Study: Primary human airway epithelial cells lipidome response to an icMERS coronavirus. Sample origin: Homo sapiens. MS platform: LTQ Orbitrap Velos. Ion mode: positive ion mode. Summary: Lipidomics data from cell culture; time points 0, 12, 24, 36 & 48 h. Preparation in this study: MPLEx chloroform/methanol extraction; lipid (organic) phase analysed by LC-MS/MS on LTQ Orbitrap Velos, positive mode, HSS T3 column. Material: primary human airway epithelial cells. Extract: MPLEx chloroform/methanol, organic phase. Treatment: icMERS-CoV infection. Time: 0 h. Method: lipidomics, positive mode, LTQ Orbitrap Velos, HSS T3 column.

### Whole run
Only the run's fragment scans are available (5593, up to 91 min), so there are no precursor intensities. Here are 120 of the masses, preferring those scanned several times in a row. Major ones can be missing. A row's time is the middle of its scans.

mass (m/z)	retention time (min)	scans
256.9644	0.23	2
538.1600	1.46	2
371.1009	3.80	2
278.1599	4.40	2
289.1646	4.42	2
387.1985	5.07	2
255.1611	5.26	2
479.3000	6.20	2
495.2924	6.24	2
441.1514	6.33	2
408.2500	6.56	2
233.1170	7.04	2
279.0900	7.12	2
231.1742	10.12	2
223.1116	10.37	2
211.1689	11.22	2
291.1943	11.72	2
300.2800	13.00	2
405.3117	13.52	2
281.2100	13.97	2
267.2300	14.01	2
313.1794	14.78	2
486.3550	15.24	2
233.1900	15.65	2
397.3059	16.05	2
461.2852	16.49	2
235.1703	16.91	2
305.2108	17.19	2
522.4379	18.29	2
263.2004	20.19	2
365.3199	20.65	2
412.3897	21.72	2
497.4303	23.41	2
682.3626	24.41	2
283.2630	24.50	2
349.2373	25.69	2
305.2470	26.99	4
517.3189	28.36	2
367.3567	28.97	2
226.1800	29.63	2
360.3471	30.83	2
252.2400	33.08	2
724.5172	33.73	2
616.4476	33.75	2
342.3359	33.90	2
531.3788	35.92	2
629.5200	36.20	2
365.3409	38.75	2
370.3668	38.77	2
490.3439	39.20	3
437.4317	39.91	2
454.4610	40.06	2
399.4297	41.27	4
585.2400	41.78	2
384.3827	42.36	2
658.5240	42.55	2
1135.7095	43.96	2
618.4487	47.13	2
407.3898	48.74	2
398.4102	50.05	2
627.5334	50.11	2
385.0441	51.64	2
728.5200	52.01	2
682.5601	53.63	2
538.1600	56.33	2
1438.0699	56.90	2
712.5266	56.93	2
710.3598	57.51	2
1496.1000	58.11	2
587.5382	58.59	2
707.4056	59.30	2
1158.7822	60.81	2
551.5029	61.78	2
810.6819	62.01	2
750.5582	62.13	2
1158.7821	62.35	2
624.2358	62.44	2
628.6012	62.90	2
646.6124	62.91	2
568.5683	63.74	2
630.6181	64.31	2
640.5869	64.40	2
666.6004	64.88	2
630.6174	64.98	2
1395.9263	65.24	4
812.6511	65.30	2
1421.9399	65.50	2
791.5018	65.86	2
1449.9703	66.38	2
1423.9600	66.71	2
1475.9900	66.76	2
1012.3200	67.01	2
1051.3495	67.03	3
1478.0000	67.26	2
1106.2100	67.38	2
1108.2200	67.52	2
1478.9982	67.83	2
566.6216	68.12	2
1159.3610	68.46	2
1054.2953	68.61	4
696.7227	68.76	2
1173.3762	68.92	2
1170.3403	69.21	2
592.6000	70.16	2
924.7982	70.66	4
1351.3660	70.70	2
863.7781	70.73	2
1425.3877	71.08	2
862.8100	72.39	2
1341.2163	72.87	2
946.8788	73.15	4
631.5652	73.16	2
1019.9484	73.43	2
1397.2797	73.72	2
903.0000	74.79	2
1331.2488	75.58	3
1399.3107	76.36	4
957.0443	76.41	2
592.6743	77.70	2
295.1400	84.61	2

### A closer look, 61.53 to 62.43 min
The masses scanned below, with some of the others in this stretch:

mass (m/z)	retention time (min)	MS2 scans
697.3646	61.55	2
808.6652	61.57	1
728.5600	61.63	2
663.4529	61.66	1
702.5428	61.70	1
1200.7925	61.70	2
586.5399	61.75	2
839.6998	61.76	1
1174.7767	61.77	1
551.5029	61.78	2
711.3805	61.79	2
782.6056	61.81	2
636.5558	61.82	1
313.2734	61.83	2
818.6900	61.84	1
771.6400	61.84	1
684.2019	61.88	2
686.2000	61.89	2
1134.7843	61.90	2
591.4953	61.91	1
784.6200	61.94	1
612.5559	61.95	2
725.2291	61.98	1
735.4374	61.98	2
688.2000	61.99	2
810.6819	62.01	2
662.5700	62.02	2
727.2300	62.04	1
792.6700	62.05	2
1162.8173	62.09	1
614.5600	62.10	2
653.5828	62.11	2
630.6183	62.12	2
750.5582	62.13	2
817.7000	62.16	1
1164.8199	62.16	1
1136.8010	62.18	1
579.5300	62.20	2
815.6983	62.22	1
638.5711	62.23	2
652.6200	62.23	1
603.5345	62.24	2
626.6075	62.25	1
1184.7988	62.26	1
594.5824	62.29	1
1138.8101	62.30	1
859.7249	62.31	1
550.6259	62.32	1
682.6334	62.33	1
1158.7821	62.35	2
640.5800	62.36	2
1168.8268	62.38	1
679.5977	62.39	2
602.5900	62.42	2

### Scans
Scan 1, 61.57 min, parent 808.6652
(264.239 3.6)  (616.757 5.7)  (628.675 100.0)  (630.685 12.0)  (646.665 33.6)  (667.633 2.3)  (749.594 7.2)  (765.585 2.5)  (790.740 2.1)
C48H90NO8+; most likely C48H89NO8 as [M+H]+. No structure assigned. Class: Sphingolipids. A better scan would help confirm this.
Assigned peaks:
749.594 C45H81O8+ (C3H9N lost)
628.675 C44H86N+ (C4H4O8 lost)

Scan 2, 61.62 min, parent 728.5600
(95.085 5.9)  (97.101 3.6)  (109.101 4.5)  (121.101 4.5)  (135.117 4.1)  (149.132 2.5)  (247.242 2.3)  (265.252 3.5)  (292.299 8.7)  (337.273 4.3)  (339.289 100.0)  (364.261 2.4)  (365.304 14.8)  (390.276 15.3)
C41H79NO7P+; most likely C41H78NO7P as [M+H]+. No structure assigned.
Assigned peaks:
390.276 C20H41NO4P+
365.304 C23H41O3+
339.289 C21H39O3+
337.273 C21H37O3+
292.299 C20H38N+
135.117 C10H15+
121.101 C9H13+
109.101 C8H13+
95.085 C7H11+

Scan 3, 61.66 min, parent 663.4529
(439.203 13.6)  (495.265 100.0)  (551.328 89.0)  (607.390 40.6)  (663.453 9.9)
Likely Tris(2,4-di-tert-butylphenyl)phosphate, CC(C)(C)c1ccc(OP(=O)(Oc2ccc(C(C)(C)C)cc2C(C)(C)C)Oc2ccc(C(C)(C)C)cc2C(C)(C)C)c(C(C)(C)C)c1 (C42H63O4P, [M+H]+). Class: Organic phosphoric acids and derivatives.
Possible structures for C42H63O4P [M+H]+ (probability):
Tris(2,4-di-tert-butylphenyl)phosphate, CC(C)(C)c1ccc(OP(=O)(Oc2ccc(C(C)(C)C)cc2C(C)(C)C)Oc2ccc(C(C)(C)C)cc2C(C)(C)C)c(C(C)(C)C)c1 (0.80)
tris(3,5-ditert-butylphenyl) phosphate, CC(C)(C)c1cc(OP(=O)(Oc2cc(C(C)(C)C)cc(C(C)(C)C)c2)Oc2cc(C(C)(C)C)cc(C(C)(C)C)c2)cc(C(C)(C)C)c1 (0.04)
not listed (0.16)
Assigned peaks:
663.453 C42H64O4P+ (precursor)
607.390 C38H56O4P+ (C4H8 lost)
551.328 C34H48O4P+ (C8H16 lost)
495.265 C30H40O4P+ (C12H24 lost)
439.203 C26H32O4P+

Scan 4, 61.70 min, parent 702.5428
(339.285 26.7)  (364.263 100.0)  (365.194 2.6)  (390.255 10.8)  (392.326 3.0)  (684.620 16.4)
The ion is C39H77NO7P+. Class: Glycerophospholipids.
Assigned peaks:
364.263 C25H34NO+

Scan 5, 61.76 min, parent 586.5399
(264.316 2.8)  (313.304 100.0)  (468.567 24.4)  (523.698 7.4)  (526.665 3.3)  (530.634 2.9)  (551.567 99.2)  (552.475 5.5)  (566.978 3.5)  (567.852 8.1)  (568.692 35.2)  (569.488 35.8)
Tentative composition C35H72NO5+. A better scan would help confirm this. Some main peaks are unassigned, so the spectrum may be mixed.

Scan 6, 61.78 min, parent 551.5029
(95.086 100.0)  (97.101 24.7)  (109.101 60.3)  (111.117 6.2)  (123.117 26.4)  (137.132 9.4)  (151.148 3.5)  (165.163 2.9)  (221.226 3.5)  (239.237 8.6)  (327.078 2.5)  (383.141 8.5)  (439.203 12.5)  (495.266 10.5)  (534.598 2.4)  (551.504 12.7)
The ion is C35H67O4+.
Assigned peaks:
551.504 C35H67O4+ (precursor)
239.237 C16H31O+
137.132 C10H17+
123.117 C9H15+
111.117 C8H15+
109.101 C8H13+
97.101 C7H13+
95.086 C7H11+

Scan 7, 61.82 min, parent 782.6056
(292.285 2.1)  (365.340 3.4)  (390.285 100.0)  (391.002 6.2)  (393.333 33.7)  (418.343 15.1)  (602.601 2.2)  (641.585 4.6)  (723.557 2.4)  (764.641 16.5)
Tentative composition C45H85NO7P+.

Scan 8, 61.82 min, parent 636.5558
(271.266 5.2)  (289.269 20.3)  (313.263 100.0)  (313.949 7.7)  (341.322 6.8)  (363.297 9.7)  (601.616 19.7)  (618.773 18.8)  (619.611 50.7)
Tentative composition C39H74NO5+. A better scan would help confirm this.

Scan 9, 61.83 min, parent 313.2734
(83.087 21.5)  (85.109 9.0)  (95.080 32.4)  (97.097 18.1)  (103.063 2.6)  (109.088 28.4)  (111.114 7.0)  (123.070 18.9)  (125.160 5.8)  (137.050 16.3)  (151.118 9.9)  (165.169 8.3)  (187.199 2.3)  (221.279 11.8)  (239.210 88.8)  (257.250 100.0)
The ion is C19H37O3+. A better scan would help confirm this. Some main peaks are unassigned, so the spectrum may be mixed.

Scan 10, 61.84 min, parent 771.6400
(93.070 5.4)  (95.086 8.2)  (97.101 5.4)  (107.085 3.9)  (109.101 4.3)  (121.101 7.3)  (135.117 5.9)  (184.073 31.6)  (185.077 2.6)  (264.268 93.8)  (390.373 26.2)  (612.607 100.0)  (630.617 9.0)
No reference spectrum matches. No confident formula. Small ions: 135.117 C10H15+, 121.101 C9H13+, 97.101 C7H13+, 95.086 C7H11+, 93.070 C7H9+.

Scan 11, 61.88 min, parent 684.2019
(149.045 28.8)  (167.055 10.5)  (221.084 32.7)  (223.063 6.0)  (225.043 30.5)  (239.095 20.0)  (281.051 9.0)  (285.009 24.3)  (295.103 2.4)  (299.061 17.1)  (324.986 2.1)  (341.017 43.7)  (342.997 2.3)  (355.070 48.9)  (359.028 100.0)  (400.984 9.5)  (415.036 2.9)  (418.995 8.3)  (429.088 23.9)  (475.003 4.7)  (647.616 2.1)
Reads as siloxane background ion.

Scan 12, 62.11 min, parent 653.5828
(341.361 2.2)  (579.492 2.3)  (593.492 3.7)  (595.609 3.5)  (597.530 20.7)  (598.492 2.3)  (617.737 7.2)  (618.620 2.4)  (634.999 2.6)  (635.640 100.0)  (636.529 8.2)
Tentative composition C39H77N2O5+. This ion alone may not settle the call.

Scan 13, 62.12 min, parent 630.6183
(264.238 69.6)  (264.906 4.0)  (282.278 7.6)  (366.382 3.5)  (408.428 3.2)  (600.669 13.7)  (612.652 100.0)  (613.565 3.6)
The ion is C42H80NO2+. A better scan would help confirm this. Some main peaks are unassigned, so the spectrum may be mixed.

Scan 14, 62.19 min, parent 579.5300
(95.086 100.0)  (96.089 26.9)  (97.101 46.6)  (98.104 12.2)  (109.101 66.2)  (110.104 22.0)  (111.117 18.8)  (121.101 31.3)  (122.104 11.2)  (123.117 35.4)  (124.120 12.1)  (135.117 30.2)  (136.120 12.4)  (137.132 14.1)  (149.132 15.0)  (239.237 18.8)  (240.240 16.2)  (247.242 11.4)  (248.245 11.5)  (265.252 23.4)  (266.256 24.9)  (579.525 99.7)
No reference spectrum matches. No confident formula. Small ions: 149.132 C11H17+, 137.132 C10H17+, 135.117 C10H15+, 123.117 C9H15+, 121.101 C9H13+, 111.117 C8H15+, 109.101 C8H13+, 97.101 C7H13+, 95.086 C7H11+.

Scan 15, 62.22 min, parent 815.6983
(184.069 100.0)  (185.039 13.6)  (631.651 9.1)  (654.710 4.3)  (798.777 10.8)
The ion is C47H96N2O6P+.

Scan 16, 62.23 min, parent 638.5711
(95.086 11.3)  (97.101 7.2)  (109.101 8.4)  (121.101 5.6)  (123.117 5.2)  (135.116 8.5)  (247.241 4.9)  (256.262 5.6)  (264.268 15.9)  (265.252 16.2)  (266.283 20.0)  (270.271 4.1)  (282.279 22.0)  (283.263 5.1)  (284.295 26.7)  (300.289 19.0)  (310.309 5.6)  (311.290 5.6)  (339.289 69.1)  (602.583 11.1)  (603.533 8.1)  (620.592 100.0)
The ion is C39H76NO5+.
Assigned peaks:
603.533 C39H71O4+ (H2O + NH3 lost)
339.289 C21H39O3+
310.309 C20H40NO+
300.289 C18H38NO2+
284.295 C18H38NO+
283.263 C18H35O2+
282.279 C18H36NO+
266.283 C18H36N+
265.252 C18H33O+
264.268 C18H34N+
256.262 C16H34NO+
247.241 C18H31+
135.116 C10H15+
123.117 C9H15+
121.101 C9H13+
109.101 C8H13+
97.101 C7H13+
95.086 C7H11+

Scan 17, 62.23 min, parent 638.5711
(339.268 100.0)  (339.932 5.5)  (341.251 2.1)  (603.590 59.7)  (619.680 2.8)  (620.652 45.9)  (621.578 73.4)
The ion is C39H76NO5+. A better scan would help confirm this. Some main peaks are unassigned, so the spectrum may be mixed.

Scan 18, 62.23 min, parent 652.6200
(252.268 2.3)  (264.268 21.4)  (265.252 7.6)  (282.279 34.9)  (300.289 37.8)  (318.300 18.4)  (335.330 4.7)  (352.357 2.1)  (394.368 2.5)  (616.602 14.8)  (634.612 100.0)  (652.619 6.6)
Tentatively the lipid Cer 41:1;O3 (C41H81NO4, [M+H]+).
Assigned peaks:
652.619 C41H82NO4+ (precursor)
634.612 C41H80NO3+ (H2O lost)
616.602 C41H78NO2+ (2 H2O lost)
335.330 C23H43O+
318.300 C18H40NO3+
300.289 C18H38NO2+
282.279 C18H36NO+
265.252 C18H33O+
264.268 C18H34N+

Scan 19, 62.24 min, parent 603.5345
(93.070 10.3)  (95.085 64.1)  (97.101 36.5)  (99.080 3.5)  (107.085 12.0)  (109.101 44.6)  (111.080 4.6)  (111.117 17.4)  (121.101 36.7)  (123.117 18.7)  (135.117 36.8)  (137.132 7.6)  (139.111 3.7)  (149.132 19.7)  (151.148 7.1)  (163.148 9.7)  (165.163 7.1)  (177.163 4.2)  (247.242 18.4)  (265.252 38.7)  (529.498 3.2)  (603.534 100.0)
C39H71O4+; most likely C39H72O5 as [M+H-H2O]+. No structure assigned.
Assigned peaks:
603.534 C39H71O4+ (precursor)
529.498 C36H65O2+ (C3H6O2 lost)
265.252 C18H33O+
247.242 C18H31+
177.163 C13H21+
165.163 C12H21+
163.148 C12H19+
151.148 C11H19+
149.132 C11H17+
139.111 C9H15O+
137.132 C10H17+
135.117 C10H15+
123.117 C9H15+
121.101 C9H13+
111.117 C8H15+
111.080 C7H11O+
109.101 C8H13+
107.085 C8H11+
99.080 C6H11O+
97.101 C7H13+
95.085 C7H11+
93.070 C7H9+

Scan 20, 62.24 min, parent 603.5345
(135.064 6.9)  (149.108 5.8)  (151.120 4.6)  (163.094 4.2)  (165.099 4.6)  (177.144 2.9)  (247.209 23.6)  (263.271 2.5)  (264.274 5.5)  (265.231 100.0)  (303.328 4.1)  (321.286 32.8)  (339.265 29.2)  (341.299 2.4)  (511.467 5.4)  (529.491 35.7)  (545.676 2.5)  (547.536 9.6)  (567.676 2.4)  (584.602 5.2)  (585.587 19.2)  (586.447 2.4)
The ion is C39H71O4+. A better scan would help confirm this. Some main peaks are unassigned, so the spectrum may be mixed.

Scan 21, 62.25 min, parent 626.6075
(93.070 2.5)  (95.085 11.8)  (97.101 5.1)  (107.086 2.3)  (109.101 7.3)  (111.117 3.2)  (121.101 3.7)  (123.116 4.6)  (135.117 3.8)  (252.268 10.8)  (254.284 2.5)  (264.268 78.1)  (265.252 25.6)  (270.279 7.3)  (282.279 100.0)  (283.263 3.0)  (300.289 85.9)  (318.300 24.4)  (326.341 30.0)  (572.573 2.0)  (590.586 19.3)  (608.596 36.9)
Tentatively the lipid Cer 39:0;O3 (C39H79NO4, [M+H]+).
Assigned peaks:
608.596 C39H78NO3+ (H2O lost)
590.586 C39H76NO2+ (2 H2O lost)
326.341 C21H44NO+
318.300 C18H40NO3+
300.289 C18H38NO2+
282.279 C18H36NO+
270.279 C17H36NO+
265.252 C18H33O+
264.268 C18H34N+
252.268 C17H34N+
123.116 C9H15+
109.101 C8H13+
97.101 C7H13+
95.085 C7H11+

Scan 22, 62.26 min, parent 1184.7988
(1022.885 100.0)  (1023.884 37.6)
Tentative composition C62H115NNaO18+. A better scan would help confirm this.

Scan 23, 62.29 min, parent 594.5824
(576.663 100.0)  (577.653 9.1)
Reads as inorganic or metal-containing ion.

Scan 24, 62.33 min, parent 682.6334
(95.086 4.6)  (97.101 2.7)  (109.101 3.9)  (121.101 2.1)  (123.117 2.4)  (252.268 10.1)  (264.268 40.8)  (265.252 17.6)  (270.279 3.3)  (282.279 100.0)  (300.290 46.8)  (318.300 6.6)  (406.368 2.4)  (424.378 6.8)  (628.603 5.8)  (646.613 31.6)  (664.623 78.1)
Tentatively the lipid Cer 42:1;O4 (C42H83NO5, [M+H]+).
Assigned peaks:
664.623 C42H82NO4+ (H2O lost)
646.613 C42H80NO3+ (2 H2O lost)
628.603 C42H78NO2+ (3 H2O lost)
424.378 C26H50NO3+
318.300 C18H40NO3+
300.290 C18H38NO2+
282.279 C18H36NO+
265.252 C18H33O+
264.268 C18H34N+
252.268 C17H34N+
95.086 C7H11+

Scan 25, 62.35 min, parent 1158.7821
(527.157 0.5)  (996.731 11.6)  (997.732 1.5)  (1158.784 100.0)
[M+Na]+ of C60H113NO18; a weak lead is CCCCCCCCCCCCCC=CC(O)C(COC1OC(CO)C(O)C(OC2OC(CO)C(O)C(O)C2O)C1OC1OC(CO)C(O)C(O)C1O)NC(=O)CCCCCCCCCCCCCCCCCCCCCCC or something close to it. Class: Sphingolipids.
Possible structures for C60H113NO18 [M+Na]+ (probability):
CCCCCCCCCCCCCC=CC(O)C(COC1OC(CO)C(O)C(OC2OC(CO)C(O)C(O)C2O)C1OC1OC(CO)C(O)C(O)C1O)NC(=O)CCCCCCCCCCCCCCCCCCCCCCC (0.26)
CCCCCCCCCCCCCC=CC(O)C(COC1OC(COC2OC(CO)C(OC3OC(CO)C(O)C(O)C3O)C(O)C2O)C(O)C(O)C1O)NC(=O)CCCCCCCCCCCCCCCCCCCCCCC (0.09)
CCCCCCCCCCCCCC=CC(O)C(COC1OC(CO)C(OC2OC(CO)C(OC3OC(CO)C(O)C(O)C3O)C(O)C2O)C(O)C1O)NC(=O)CCCCCCCCCCCCCCCCCCCCCCC (0.07)
iGb3Cer d18:1/24:0, CCCCCCCCCCCCCC=CC(O)C(COC1OC(CO)C(OC2OC(CO)C(O)C(OC3OC(CO)C(O)C(O)C3O)C2O)C(O)C1O)NC(=O)CCCCCCCCCCCCCCCCCCCCCCC (0.05)
not listed (0.53)
Assigned peaks:
1158.784 C60H113NNaO18+ (precursor)
996.731 C54H103NNaO13+ (C6H10O5 lost)

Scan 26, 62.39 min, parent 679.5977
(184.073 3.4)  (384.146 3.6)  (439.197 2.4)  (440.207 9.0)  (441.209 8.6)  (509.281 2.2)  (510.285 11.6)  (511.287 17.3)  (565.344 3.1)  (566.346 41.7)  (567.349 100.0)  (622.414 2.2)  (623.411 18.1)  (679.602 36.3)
Tentative composition C41H79N2O5+. This ion alone may not settle the call. Some main peaks are unassigned, so the spectrum may be mixed.

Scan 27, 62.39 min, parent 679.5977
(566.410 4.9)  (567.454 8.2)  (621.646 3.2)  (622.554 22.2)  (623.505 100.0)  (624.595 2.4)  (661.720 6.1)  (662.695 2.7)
Reads as inorganic or metal-containing ion.

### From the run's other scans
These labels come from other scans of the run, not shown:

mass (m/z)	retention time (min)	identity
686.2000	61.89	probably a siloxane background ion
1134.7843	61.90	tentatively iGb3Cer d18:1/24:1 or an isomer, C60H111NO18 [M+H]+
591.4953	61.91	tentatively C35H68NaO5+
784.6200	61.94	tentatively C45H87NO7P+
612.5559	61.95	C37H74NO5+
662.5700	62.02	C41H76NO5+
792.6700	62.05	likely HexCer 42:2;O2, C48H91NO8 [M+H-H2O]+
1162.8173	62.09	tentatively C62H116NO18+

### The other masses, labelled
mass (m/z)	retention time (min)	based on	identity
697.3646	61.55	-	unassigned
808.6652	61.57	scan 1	probably C48H89NO8 [M+H]+
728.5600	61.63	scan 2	probably C41H78NO7P [M+H]+
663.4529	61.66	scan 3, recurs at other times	likely Tris(2,4-di-tert-butylphenyl)phosphate, C42H63O4P [M+H]+, usually a lab contaminant (perhaps background, or a peak's tail)
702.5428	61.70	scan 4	C39H77NO7P+
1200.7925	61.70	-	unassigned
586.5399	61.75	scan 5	tentatively C35H72NO5+ (the spectrum may be mixed)
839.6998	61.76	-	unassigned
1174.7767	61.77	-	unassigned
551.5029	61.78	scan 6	C35H67O4+
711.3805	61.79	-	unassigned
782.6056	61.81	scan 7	tentatively C45H85NO7P+
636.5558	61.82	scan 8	tentatively C39H74NO5+
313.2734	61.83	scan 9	probably C19H37O3+ (the spectrum may be mixed)
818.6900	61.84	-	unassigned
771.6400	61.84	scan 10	unassigned
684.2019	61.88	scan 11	probably a siloxane background ion
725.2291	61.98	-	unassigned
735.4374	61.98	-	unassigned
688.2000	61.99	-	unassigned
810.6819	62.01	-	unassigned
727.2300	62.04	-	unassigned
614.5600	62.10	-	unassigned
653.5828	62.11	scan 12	tentatively C39H77N2O5+
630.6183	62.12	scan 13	probably C42H80NO2+ (the spectrum may be mixed)
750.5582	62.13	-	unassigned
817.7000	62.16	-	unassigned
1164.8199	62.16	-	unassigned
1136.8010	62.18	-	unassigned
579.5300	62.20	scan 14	unassigned
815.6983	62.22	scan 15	probably C47H96N2O6P+
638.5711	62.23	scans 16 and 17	C39H76NO5+
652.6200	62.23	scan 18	tentatively Cer 41:1;O3, C41H81NO4 [M+H]+
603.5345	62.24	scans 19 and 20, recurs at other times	probably C39H72O5 [M+H-H2O]+ (perhaps background, or a peak's tail)
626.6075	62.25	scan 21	tentatively Cer 39:0;O3, C39H79NO4 [M+H]+
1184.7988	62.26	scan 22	tentatively C62H115NNaO18+
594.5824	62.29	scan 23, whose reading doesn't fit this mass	unassigned
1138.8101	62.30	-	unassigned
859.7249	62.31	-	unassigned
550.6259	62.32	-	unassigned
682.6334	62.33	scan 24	tentatively Cer 42:1;O4, C42H83NO5 [M+H]+
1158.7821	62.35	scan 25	tentatively CCCCCCCCCCCCCC=CC(O)C(COC1OC(CO)C(O)C(OC2OC(CO)C(O)C(O)C2O)C1OC1OC(CO)C(O)C(O)C1O)NC(=O)CCCCCCCCCCCCCCCCCCCCCCC or an isomer, C60H113NO18 [M+Na]+
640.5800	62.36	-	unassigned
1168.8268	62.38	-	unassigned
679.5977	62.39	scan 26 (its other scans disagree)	tentatively C41H79N2O5+ (the spectrum may be mixed)
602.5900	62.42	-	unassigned